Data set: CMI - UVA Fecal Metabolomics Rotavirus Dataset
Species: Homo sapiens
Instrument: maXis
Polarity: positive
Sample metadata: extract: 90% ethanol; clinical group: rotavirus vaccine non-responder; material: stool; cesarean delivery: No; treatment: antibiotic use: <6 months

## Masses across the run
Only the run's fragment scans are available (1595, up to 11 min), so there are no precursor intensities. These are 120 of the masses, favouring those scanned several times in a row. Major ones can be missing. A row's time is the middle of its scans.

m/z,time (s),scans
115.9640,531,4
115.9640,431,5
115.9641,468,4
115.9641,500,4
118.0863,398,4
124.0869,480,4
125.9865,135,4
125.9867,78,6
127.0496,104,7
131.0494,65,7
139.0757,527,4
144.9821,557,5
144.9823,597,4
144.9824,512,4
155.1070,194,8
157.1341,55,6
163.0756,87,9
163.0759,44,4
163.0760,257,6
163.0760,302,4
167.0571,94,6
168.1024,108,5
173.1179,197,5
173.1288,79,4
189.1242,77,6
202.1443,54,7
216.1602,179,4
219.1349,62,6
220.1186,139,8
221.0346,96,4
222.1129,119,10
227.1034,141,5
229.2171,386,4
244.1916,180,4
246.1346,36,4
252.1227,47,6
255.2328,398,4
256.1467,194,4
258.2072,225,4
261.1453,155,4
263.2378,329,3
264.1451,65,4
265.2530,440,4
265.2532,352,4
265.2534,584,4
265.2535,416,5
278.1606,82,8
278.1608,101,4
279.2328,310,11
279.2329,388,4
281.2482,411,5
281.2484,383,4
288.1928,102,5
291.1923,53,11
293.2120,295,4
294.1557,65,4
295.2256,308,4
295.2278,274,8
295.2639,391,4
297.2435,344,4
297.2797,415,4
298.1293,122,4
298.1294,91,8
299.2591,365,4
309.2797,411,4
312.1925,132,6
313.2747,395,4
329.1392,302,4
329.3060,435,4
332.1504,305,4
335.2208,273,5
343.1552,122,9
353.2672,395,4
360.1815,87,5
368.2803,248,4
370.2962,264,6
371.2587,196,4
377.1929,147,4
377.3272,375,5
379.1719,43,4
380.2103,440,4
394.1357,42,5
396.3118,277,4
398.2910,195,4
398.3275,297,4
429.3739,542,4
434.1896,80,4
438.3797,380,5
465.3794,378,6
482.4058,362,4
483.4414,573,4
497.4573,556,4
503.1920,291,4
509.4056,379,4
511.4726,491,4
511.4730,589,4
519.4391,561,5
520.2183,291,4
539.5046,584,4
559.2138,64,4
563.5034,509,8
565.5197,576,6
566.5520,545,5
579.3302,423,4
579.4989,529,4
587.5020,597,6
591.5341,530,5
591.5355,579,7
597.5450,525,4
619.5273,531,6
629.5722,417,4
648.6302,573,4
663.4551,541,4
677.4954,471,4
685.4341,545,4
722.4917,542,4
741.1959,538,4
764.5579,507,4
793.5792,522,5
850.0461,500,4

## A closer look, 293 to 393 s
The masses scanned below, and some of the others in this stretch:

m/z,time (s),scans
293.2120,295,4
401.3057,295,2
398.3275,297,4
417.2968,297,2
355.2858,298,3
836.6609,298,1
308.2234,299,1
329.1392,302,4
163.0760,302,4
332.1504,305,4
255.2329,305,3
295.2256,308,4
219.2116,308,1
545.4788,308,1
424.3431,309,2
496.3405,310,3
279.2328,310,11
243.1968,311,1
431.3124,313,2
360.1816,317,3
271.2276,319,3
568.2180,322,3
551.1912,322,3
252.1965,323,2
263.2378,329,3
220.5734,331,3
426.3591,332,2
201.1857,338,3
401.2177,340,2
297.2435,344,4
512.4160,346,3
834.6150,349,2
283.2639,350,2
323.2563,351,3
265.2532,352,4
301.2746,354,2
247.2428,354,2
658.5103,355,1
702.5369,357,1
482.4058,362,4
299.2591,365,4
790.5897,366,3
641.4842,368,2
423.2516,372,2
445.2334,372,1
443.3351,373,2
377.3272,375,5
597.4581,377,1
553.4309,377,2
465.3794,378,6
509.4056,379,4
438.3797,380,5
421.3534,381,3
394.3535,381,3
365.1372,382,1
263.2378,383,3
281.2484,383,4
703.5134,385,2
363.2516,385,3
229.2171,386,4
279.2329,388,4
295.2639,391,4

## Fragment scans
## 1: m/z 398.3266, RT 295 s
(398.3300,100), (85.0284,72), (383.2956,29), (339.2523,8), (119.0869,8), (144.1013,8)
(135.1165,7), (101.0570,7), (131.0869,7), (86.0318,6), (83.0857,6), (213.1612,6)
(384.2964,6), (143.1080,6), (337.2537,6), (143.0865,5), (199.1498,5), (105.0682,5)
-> CAR 16:1, C23H43NO4, [M+H]+; acylcarnitine by its class-specific fragments. Double-bond position and branching are not determined.
Peaks:
  83.0857 = C6H11+
  85.0284 = C4H5O2+
  135.1165 = C10H15+
  143.0865 = C11H11+
  144.1013 = C7H14NO2+
  339.2523 = C20H35O4+ loss of C3H9N
  398.3300 = C23H44NO4+ (precursor)

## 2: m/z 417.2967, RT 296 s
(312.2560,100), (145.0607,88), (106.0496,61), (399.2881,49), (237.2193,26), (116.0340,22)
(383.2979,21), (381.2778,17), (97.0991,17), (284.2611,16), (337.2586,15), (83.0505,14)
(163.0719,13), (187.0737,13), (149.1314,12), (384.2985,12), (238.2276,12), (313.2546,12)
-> Best ion formula, uncertain: C21H41N2O6+.

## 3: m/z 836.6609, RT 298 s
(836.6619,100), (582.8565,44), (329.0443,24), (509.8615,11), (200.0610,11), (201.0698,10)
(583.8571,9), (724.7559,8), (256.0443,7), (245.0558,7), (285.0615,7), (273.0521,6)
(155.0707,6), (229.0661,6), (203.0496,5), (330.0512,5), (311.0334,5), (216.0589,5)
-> Low-mass fragments fit 155.0707 C8H11O3+.

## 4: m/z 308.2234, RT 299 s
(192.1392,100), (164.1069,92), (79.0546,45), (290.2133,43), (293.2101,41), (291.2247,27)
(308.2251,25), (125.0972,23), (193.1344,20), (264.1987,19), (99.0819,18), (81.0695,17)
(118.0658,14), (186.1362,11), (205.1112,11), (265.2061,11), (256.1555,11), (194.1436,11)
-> Composition C18H30NO3+; not identified further.
Peaks:
  79.0546 = C6H7+
  81.0695 = C6H9+
  118.0658 = C8H8N+
  125.0972 = C8H13O+
  164.1069 = C10H14NO+
  192.1392 = C12H18NO+
  308.2251 = C18H30NO3+ (precursor)

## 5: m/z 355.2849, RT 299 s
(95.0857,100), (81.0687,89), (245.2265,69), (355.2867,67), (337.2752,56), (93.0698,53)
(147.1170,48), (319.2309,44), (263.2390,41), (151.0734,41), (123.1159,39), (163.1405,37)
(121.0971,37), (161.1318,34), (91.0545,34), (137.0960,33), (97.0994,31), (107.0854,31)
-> Probably MG 18:2, C21H38O4, as [M+H]+.

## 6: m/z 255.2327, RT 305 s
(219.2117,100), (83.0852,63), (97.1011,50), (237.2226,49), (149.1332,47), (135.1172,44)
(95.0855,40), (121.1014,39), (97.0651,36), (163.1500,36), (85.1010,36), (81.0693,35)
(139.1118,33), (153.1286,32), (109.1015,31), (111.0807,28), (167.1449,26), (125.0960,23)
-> Composition C16H31O2+; not identified further. Class: Fatty Acyls.
Peaks:
  81.0693 = C6H9+
  83.0852 = C6H11+
  85.1010 = C6H13+
  95.0855 = C7H11+
  97.0651 = C6H9O+
  97.1011 = C7H13+
  109.1015 = C8H13+
  111.0807 = C7H11O+
  121.1014 = C9H13+
  125.0960 = C8H13O+
  135.1172 = C10H15+
  139.1118 = C9H15O+
  219.2117 = C16H27+ loss of 2 H2O
  237.2226 = C16H29O+ loss of H2O

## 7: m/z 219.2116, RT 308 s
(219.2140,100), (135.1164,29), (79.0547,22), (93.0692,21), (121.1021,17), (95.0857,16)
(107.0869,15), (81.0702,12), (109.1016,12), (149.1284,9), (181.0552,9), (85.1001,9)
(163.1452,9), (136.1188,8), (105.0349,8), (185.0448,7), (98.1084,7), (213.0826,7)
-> Low-mass fragments fit 135.1164 C10H15+, 109.1016 C8H13+, 95.0857 C7H11+, 81.0702 C6H9+, 79.0547 C6H7+.

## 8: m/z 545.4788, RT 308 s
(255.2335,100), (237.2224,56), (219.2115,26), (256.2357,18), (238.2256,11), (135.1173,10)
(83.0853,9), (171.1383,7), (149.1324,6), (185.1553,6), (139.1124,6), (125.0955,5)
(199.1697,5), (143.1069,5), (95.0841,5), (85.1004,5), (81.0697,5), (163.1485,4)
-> Composition C32H65O6+; not identified further.

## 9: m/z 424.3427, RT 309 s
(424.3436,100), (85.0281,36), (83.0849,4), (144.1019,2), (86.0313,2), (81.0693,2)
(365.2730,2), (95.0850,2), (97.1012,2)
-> Composition C25H46NO4+; not identified further.
Peaks:
  81.0693 = C6H9+
  83.0849 = C6H11+
  85.0281 = C4H5O2+
  95.0850 = C7H11+
  97.1012 = C7H13+
  144.1019 = C7H14NO2+
  424.3436 = C25H46NO4+ (precursor)

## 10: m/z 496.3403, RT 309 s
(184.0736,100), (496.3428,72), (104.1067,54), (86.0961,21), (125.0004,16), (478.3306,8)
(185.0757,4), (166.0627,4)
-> lysophosphatidylcholine; LPC 16:0; C24H50NO7P; [M+H]+. The spectrum gives chain length, not branching or attachment site.
Peaks:
  86.0961 = C5H12N+
  104.1067 = C5H14NO+
  125.0004 = C2H6O4P+
  166.0627 = C5H13NO3P+
  184.0736 = C5H15NO4P+
  478.3306 = C24H49NO6P+ loss of H2O
  496.3428 = C24H51NO7P+ (precursor)

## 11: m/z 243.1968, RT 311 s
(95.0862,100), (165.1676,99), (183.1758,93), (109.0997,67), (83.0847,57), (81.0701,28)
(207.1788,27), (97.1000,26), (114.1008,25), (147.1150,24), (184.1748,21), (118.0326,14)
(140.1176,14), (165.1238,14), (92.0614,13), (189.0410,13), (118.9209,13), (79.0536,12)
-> Best ion formula, uncertain: C14H27O3+.

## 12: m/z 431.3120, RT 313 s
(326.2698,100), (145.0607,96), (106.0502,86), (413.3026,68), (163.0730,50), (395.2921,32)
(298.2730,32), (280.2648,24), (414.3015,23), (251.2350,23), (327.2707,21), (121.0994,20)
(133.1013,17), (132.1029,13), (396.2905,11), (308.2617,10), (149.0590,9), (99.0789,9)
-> Ion C22H43N2O6+, likely [M+H]+ of C22H42N2O6; structure open.
Peaks:
  106.0502 = C3H8NO3+
  132.1029 = C6H14NO2+
  133.1013 = C10H13+
  145.0607 = C5H9N2O3+
  149.0590 = C9H9O2+
  280.2648 = C18H34NO+
  326.2698 = C19H36NO3+
  395.2921 = C22H39N2O4+ loss of 2 H2O
  413.3026 = C22H41N2O5+ loss of H2O
Candidates for C22H42N2O6 [M+H]+, with the chance of each:
  N-3-hydroxy-13-methyl-hexadecanoyl glycyl-serine, CC(C)CCCCCCCCCCCC(O)CC(=O)NCC(=O)NC(CO)C(=O)O, p=0.46
  CCCCCCCCCCCCCCC(O)CC(=O)NCC(=O)NC(CO)C(=O)O (in silico), p=0.04
  not listed, p=0.50

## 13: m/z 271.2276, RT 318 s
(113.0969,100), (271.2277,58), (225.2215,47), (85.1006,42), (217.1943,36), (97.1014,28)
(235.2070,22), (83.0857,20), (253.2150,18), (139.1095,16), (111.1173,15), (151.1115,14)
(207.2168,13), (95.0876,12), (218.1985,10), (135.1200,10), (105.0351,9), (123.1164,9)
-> Ion C16H31O3+, likely [M+H]+ of C16H30O3; structure open.
Peaks:
  83.0857 = C6H11+
  85.1006 = C6H13+
  97.1014 = C7H13+
  111.1173 = C8H15+
  113.0969 = C7H13O+
  123.1164 = C9H15+
  225.2215 = C15H29O+ loss of CH2O2
  271.2277 = C16H31O3+ (precursor)
Candidates for C16H30O3 [M+H]+, with the chance of each:
  10-keto palmitic acid, CCCCCCC(=O)CCCCCCCCC(=O)O, p=0.27
  not listed, p=0.73

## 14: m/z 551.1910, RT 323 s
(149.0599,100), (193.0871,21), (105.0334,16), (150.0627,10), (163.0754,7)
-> Composition C30H31O10+; not identified further.
Peaks:
  105.0334 = C7H5O+
  149.0599 = C9H9O2+
  163.0754 = C10H11O2+
  193.0871 = C11H13O3+

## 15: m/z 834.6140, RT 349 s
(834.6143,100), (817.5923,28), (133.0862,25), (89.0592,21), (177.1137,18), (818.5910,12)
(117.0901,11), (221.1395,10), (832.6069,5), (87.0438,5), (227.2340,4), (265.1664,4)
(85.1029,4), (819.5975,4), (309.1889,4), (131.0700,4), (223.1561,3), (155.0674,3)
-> Best ion formula, uncertain: C41H88NO15+.
Peaks:
  87.0438 = C4H7O2+
  89.0592 = C4H9O2+
  131.0700 = C6H11O3+
  133.0862 = C6H13O3+
  221.1395 = C10H21O5+
  223.1561 = C13H21NO2+•
  265.1664 = C15H23NO3+•
  817.5923 = C41H85O15+ loss of NH3
Candidates for C41H84O15 [M+NH4]+, with the chance of each:
  CCCCCCCCCCCCCOCCOCCOCCOCCOCCOCCOCCOCCOCCOCCOCCOCCOCCOCCO, p=0.31
  CC(C)CCCCCCCCCCOCCOCCOCCOCCOCCOCCOCCOCCOCCOCCOCCOCCOCCOCCO, p=0.05
  not listed, p=0.64

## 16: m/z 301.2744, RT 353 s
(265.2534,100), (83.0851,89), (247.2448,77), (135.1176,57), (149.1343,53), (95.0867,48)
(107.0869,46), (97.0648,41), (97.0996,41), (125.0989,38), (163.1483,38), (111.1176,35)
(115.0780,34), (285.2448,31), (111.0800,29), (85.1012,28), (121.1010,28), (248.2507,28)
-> Ion C18H37O3+, likely [M+H]+ of C18H36O3; structure open.

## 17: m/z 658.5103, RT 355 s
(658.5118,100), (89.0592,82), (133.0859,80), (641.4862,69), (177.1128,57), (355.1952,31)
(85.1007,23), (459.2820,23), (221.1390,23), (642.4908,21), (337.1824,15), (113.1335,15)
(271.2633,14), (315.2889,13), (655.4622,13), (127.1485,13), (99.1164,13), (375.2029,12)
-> Tentatively C13-Alcohol-10-ethoxylate, CCCCCCCCCCCCCOCCOCCOCCOCCOCCOCCOCCOCCOCCOCCO or a related isomer (C33H68O11, [M+NH4]+).
Peaks:
  85.1007 = C6H13+
  89.0592 = C4H9O2+
  99.1164 = C7H15+
  113.1335 = C8H17+
  127.1485 = C9H19+
  133.0859 = C6H13O3+
  177.1128 = C8H17O4+
  221.1390 = C10H21O5+
  271.2633 = C17H35O2+
  315.2889 = C19H39O3+
  355.1952 = C15H31O9+
  459.2820 = C20H43O11+
  641.4862 = C33H69O11+ loss of NH3
  658.5118 = C33H72NO11+ (precursor)
Candidates for C33H68O11 [M+NH4]+, with the chance of each:
  C13-Alcohol-10-ethoxylate, CCCCCCCCCCCCCOCCOCCOCCOCCOCCOCCOCCOCCOCCOCCO, p=0.40
  CC(C)CCCCCCCCCCOCCOCCOCCOCCOCCOCCOCCOCCOCCOCCO, p=0.07
  not listed, p=0.53

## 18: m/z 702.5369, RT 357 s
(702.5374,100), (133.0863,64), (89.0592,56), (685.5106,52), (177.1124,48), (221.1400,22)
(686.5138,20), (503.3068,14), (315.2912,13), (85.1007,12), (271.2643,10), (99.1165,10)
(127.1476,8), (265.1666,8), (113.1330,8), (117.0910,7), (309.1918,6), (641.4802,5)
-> Tentatively CCCCCCCCCCCCCOCCOCCOCCOCCOCCOCCOCCOCCOCCOCCOCCO or a related isomer (C35H72O12, [M+NH4]+). Class: Organooxygen compounds.
Peaks:
  85.1007 = C6H13+
  89.0592 = C4H9O2+
  99.1165 = C7H15+
  113.1330 = C8H17+
  117.0910 = C6H13O2+
  127.1476 = C9H19+
  133.0863 = C6H13O3+
  177.1124 = C8H17O4+
  265.1666 = C15H23NO3+•
  271.2643 = C17H35O2+
  309.1918 = C14H29O7+
  315.2912 = C19H39O3+
  503.3068 = C22H47O12+
  685.5106 = C35H73O12+ loss of NH3
  702.5374 = C35H76NO12+ (precursor)
Candidates for C35H72O12 [M+NH4]+, with the chance of each:
  CCCCCCCCCCCCCOCCOCCOCCOCCOCCOCCOCCOCCOCCOCCOCCO, p=0.41
  CC(C)CCCCCCCCCCOCCOCCOCCOCCOCCOCCOCCOCCOCCOCCOCCO, p=0.07
  not listed, p=0.52

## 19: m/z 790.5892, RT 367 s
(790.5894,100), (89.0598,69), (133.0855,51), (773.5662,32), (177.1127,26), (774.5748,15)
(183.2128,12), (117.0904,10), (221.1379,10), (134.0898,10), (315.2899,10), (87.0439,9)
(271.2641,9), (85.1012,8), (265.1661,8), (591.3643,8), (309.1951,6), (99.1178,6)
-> Ion C39H84NO14+, likely [M+NH4]+ of C39H80O14; structure open. Class: Organooxygen compounds.
Peaks:
  85.1012 = C6H13+
  87.0439 = C4H7O2+
  89.0598 = C4H9O2+
  99.1178 = C7H15+
  117.0904 = C6H13O2+
  133.0855 = C6H13O3+
  177.1127 = C8H17O4+
  221.1379 = C10H21O5+
  271.2641 = C17H35O2+
  315.2899 = C19H39O3+
  773.5662 = C39H81O14+ loss of NH3
  790.5894 = C39H84NO14+ (precursor)
Candidates for C39H80O14 [M+NH4]+, with the chance of each:
  CCCCCCCCCCCCCOCCOCCOCCOCCOCCOCCOCCOCCOCCOCCOCCOCCOCCO, p=0.37
  CC(C)CCCCCCCCCCOCCOCCOCCOCCOCCOCCOCCOCCOCCOCCOCCOCCOCCO, p=0.06
  not listed, p=0.57

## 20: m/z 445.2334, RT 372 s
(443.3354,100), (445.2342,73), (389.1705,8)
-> Composition C20H39NaO7P+; not identified further. This ion alone may not settle the call. Much of the strong signal is not assigned to this ion.

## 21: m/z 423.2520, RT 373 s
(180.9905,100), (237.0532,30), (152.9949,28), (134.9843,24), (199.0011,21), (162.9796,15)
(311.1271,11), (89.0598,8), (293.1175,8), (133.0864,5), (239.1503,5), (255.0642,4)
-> Likely dibutyl 2-dibutoxyphosphorylbutanedioate, CCCCOC(=O)CC(C(=O)OCCCC)P(=O)(OCCCC)OCCCC (C20H39O7P, [M+H]+).
Peaks:
  89.0598 = C4H9O2+
  133.0864 = C6H13O3+
  134.9843 = C3H4O4P+
  152.9949 = C3H6O5P+
  162.9796 = C4H4O5P+
  180.9905 = C4H6O6P+
  199.0011 = C4H8O7P+
  237.0532 = C8H14O6P+
  255.0642 = C8H16O7P+
  311.1271 = C12H24O7P+
Candidates for C20H39O7P [M+H]+, with the chance of each:
  dibutyl 2-dibutoxyphosphorylbutanedioate, CCCCOC(=O)CC(C(=O)OCCCC)P(=O)(OCCCC)OCCCC, p=0.76
  not listed, p=0.24

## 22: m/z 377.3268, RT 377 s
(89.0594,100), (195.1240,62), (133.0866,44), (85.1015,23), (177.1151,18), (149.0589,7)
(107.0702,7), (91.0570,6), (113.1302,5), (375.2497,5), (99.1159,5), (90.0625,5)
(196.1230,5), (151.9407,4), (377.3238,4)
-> Best ion formula, uncertain: C21H45O5+. This ion alone may not settle the call.
Peaks:
  85.1015 = C6H13+
  107.0702 = C4H11O3+
  377.3238 = C21H45O5+ (precursor)

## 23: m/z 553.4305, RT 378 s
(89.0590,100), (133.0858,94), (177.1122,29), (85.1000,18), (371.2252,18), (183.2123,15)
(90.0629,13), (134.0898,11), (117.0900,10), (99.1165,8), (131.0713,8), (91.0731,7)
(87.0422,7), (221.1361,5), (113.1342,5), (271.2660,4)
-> Ion C29H61O9+, likely [M+H]+ of C29H60O9; structure open. This scan alone may not settle the call.
Peaks:
  89.0590 = C4H9O2+
  99.1165 = C7H15+
  131.0713 = C6H11O3+
  133.0858 = C6H13O3+
  177.1122 = C8H17O4+
Candidates for C29H60O9 [M+H]+, with the chance of each:
  CCCCCCCCCCCCCOCCOCCOCCOCCOCCOCCOCCOCCO, p=0.18
  CC(C)CCCCCCCCCCOCCOCCOCCOCCOCCOCCOCCOCCO, p=0.03
  not listed, p=0.79

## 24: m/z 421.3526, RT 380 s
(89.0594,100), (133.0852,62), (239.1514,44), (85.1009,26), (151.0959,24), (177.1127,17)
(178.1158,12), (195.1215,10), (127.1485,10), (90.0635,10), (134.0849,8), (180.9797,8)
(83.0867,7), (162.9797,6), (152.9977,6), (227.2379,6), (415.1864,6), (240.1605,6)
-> Ion C23H49O6+, likely [M+H]+ of C23H48O6; structure open. This scan alone may not settle the call.
Peaks:
  85.1009 = C6H13+
  127.1485 = C9H19+
  151.0959 = C6H15O4+
  227.2379 = C15H31O+
Candidates for C23H48O6 [M+H]+, with the chance of each:
  2-[2-[2-[2-(2-tridecoxyethoxy)ethoxy]ethoxy]ethoxy]ethanol, CCCCCCCCCCCCCOCCOCCOCCOCCOCCO, p=0.31
  CCCCCCCCC(CCCC)OCCOCCOCCOCCOCCO, p=0.03
  CCCCCCCC(CCCCC)OCCOCCOCCOCCOCCO, p=0.03
  CCCCCCCCCC(CCC)OCCOCCOCCOCCOCCO, p=0.03
  not listed, p=0.60

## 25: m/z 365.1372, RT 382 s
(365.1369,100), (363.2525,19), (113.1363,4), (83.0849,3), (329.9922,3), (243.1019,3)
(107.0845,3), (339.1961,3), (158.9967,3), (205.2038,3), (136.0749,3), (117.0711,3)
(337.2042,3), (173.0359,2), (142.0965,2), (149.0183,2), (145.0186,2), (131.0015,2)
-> Best ion formula, uncertain: C20H22NaO5+. This scan alone may not settle the call.

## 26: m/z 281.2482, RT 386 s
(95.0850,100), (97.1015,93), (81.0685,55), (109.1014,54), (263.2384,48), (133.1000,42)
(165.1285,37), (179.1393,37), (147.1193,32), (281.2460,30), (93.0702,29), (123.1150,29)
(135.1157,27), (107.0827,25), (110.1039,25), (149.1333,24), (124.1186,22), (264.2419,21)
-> Composition C18H33O2+; not identified further.

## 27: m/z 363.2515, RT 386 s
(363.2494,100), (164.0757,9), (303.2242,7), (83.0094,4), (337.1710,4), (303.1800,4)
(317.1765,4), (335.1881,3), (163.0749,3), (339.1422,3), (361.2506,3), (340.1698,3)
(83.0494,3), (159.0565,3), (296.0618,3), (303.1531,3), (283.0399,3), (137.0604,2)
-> Best ion formula, uncertain: C20H36NaO4+. This scan alone may not settle the call.

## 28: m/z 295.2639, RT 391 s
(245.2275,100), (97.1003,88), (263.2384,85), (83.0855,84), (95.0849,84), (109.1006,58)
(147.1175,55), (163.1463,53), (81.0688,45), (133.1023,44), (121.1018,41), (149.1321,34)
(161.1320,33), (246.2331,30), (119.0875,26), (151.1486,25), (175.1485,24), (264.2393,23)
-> Ion C19H35O2+, likely [M+H]+ of C19H34O2; structure open.
Peaks:
  83.0855 = C6H11+
  95.0849 = C7H11+
  97.1003 = C7H13+
  109.1006 = C8H13+
  121.1018 = C9H13+
  133.1023 = C10H13+
  147.1175 = C11H15+
  149.1321 = C11H17+
  151.1486 = C11H19+
  161.1320 = C12H17+
  245.2275 = C18H29+
  263.2384 = C18H31O+ loss of CH4O

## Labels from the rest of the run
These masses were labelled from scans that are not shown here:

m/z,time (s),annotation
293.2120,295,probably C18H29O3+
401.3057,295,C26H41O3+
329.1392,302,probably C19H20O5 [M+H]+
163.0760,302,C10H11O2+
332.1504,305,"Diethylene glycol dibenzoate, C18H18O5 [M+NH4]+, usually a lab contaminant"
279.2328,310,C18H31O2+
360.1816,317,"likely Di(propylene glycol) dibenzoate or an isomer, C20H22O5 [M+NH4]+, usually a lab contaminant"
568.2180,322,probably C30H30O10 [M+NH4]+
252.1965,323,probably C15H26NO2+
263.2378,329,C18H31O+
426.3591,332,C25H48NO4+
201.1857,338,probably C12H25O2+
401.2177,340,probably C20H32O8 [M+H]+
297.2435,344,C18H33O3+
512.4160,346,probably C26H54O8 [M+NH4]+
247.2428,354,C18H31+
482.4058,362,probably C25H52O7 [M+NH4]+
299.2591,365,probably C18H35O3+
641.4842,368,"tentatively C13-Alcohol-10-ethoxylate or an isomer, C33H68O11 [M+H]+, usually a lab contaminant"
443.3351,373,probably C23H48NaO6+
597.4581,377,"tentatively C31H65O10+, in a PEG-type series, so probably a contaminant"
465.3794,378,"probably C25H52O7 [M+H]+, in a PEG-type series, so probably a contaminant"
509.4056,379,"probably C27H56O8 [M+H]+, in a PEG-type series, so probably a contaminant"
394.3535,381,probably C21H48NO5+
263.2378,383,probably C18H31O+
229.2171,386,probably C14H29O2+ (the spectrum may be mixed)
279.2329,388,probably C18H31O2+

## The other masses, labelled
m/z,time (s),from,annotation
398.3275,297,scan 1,"CAR 16:1, C23H43NO4 [M+H]+"
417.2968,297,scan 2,tentatively C21H41N2O6+
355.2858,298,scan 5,"likely MG 18:2, C21H38O4 [M+H]+"
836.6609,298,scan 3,unknown
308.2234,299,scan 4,C18H30NO3+
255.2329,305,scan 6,C16H31O2+
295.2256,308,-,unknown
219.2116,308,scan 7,unknown
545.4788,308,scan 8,probably C32H65O6+
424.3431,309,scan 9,C25H46NO4+
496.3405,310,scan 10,"LPC 16:0, C24H50NO7P [M+H]+"
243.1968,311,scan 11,tentatively C14H27O3+
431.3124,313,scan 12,probably C22H42N2O6 [M+H]+
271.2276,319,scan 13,probably C16H30O3 [M+H]+
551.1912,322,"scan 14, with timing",probably [M+H]+ of the molecule that gives 568.2180 (C30H30O10)
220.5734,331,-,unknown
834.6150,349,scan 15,tentatively C41H88NO15+
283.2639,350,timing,probably [M+H-H2O]+ of the molecule that gives 301.2746 (C18H36O3)
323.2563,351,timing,probably [M+Na]+ of the molecule that gives 301.2746 (C18H36O3)
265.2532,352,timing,probably [M+H-2H2O]+ of the molecule that gives 301.2746 (C18H36O3)
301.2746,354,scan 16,probably C18H36O3 [M+H]+
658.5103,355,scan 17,"tentatively C13-Alcohol-10-ethoxylate or an isomer, C33H68O11 [M+NH4]+, usually a lab contaminant"
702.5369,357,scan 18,"tentatively CCCCCCCCCCCCCOCCOCCOCCOCCOCCOCCOCCOCCOCCOCCOCCO or an isomer, C35H72O12 [M+NH4]+, usually a lab contaminant"
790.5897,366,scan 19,probably C39H80O14 [M+NH4]+
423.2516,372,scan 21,"likely dibutyl 2-dibutoxyphosphorylbutanedioate, C20H39O7P [M+H]+, usually a lab contaminant"
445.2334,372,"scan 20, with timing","probably [M+Na]+ of the molecule that gives 423.2516 (likely dibutyl 2-dibutoxyphosphorylbutanedioate), usually a lab contaminant"
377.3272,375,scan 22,"tentatively C21H45O5+, in a PEG-type series, so probably a contaminant"
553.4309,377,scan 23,"probably C29H60O9 [M+H]+, in a PEG-type series, so probably a contaminant"
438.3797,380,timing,"probably [M+NH4]+ of the molecule that gives 421.3534 (C23H48O6), in a PEG-type series, so probably a contaminant"
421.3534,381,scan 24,"probably C23H48O6 [M+H]+, in a PEG-type series, so probably a contaminant"
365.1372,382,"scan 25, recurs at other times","tentatively C20H22NaO5+ (perhaps background, or a peak's tail)"
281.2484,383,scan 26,probably C18H33O2+
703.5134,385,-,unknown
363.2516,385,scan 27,tentatively C20H36NaO4+
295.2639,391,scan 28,probably C19H34O2 [M+H]+

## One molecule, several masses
- At 322 s, 2 masses probably come from one molecule, C30H30O10: 568.2180 [M+NH4]+ and 551.1912 [M+H]+.
- At 354 s, 4 masses probably come from one molecule, C18H36O3: 301.2746 [M+H]+, 323.2563 [M+Na]+, 283.2639 [M+H-H2O]+ and 265.2532 [M+H-2H2O]+.
- At 372 s, 2 masses probably come from one molecule, likely dibutyl 2-dibutoxyphosphorylbutanedioate (C20H39O7P), usually a lab contaminant: 423.2516 [M+H]+ and 445.2334 [M+Na]+.
- At 381 s, 2 masses probably come from one molecule, C23H48O6, in a PEG-type series, so probably a contaminant: 421.3534 [M+H]+ and 438.3797 [M+NH4]+.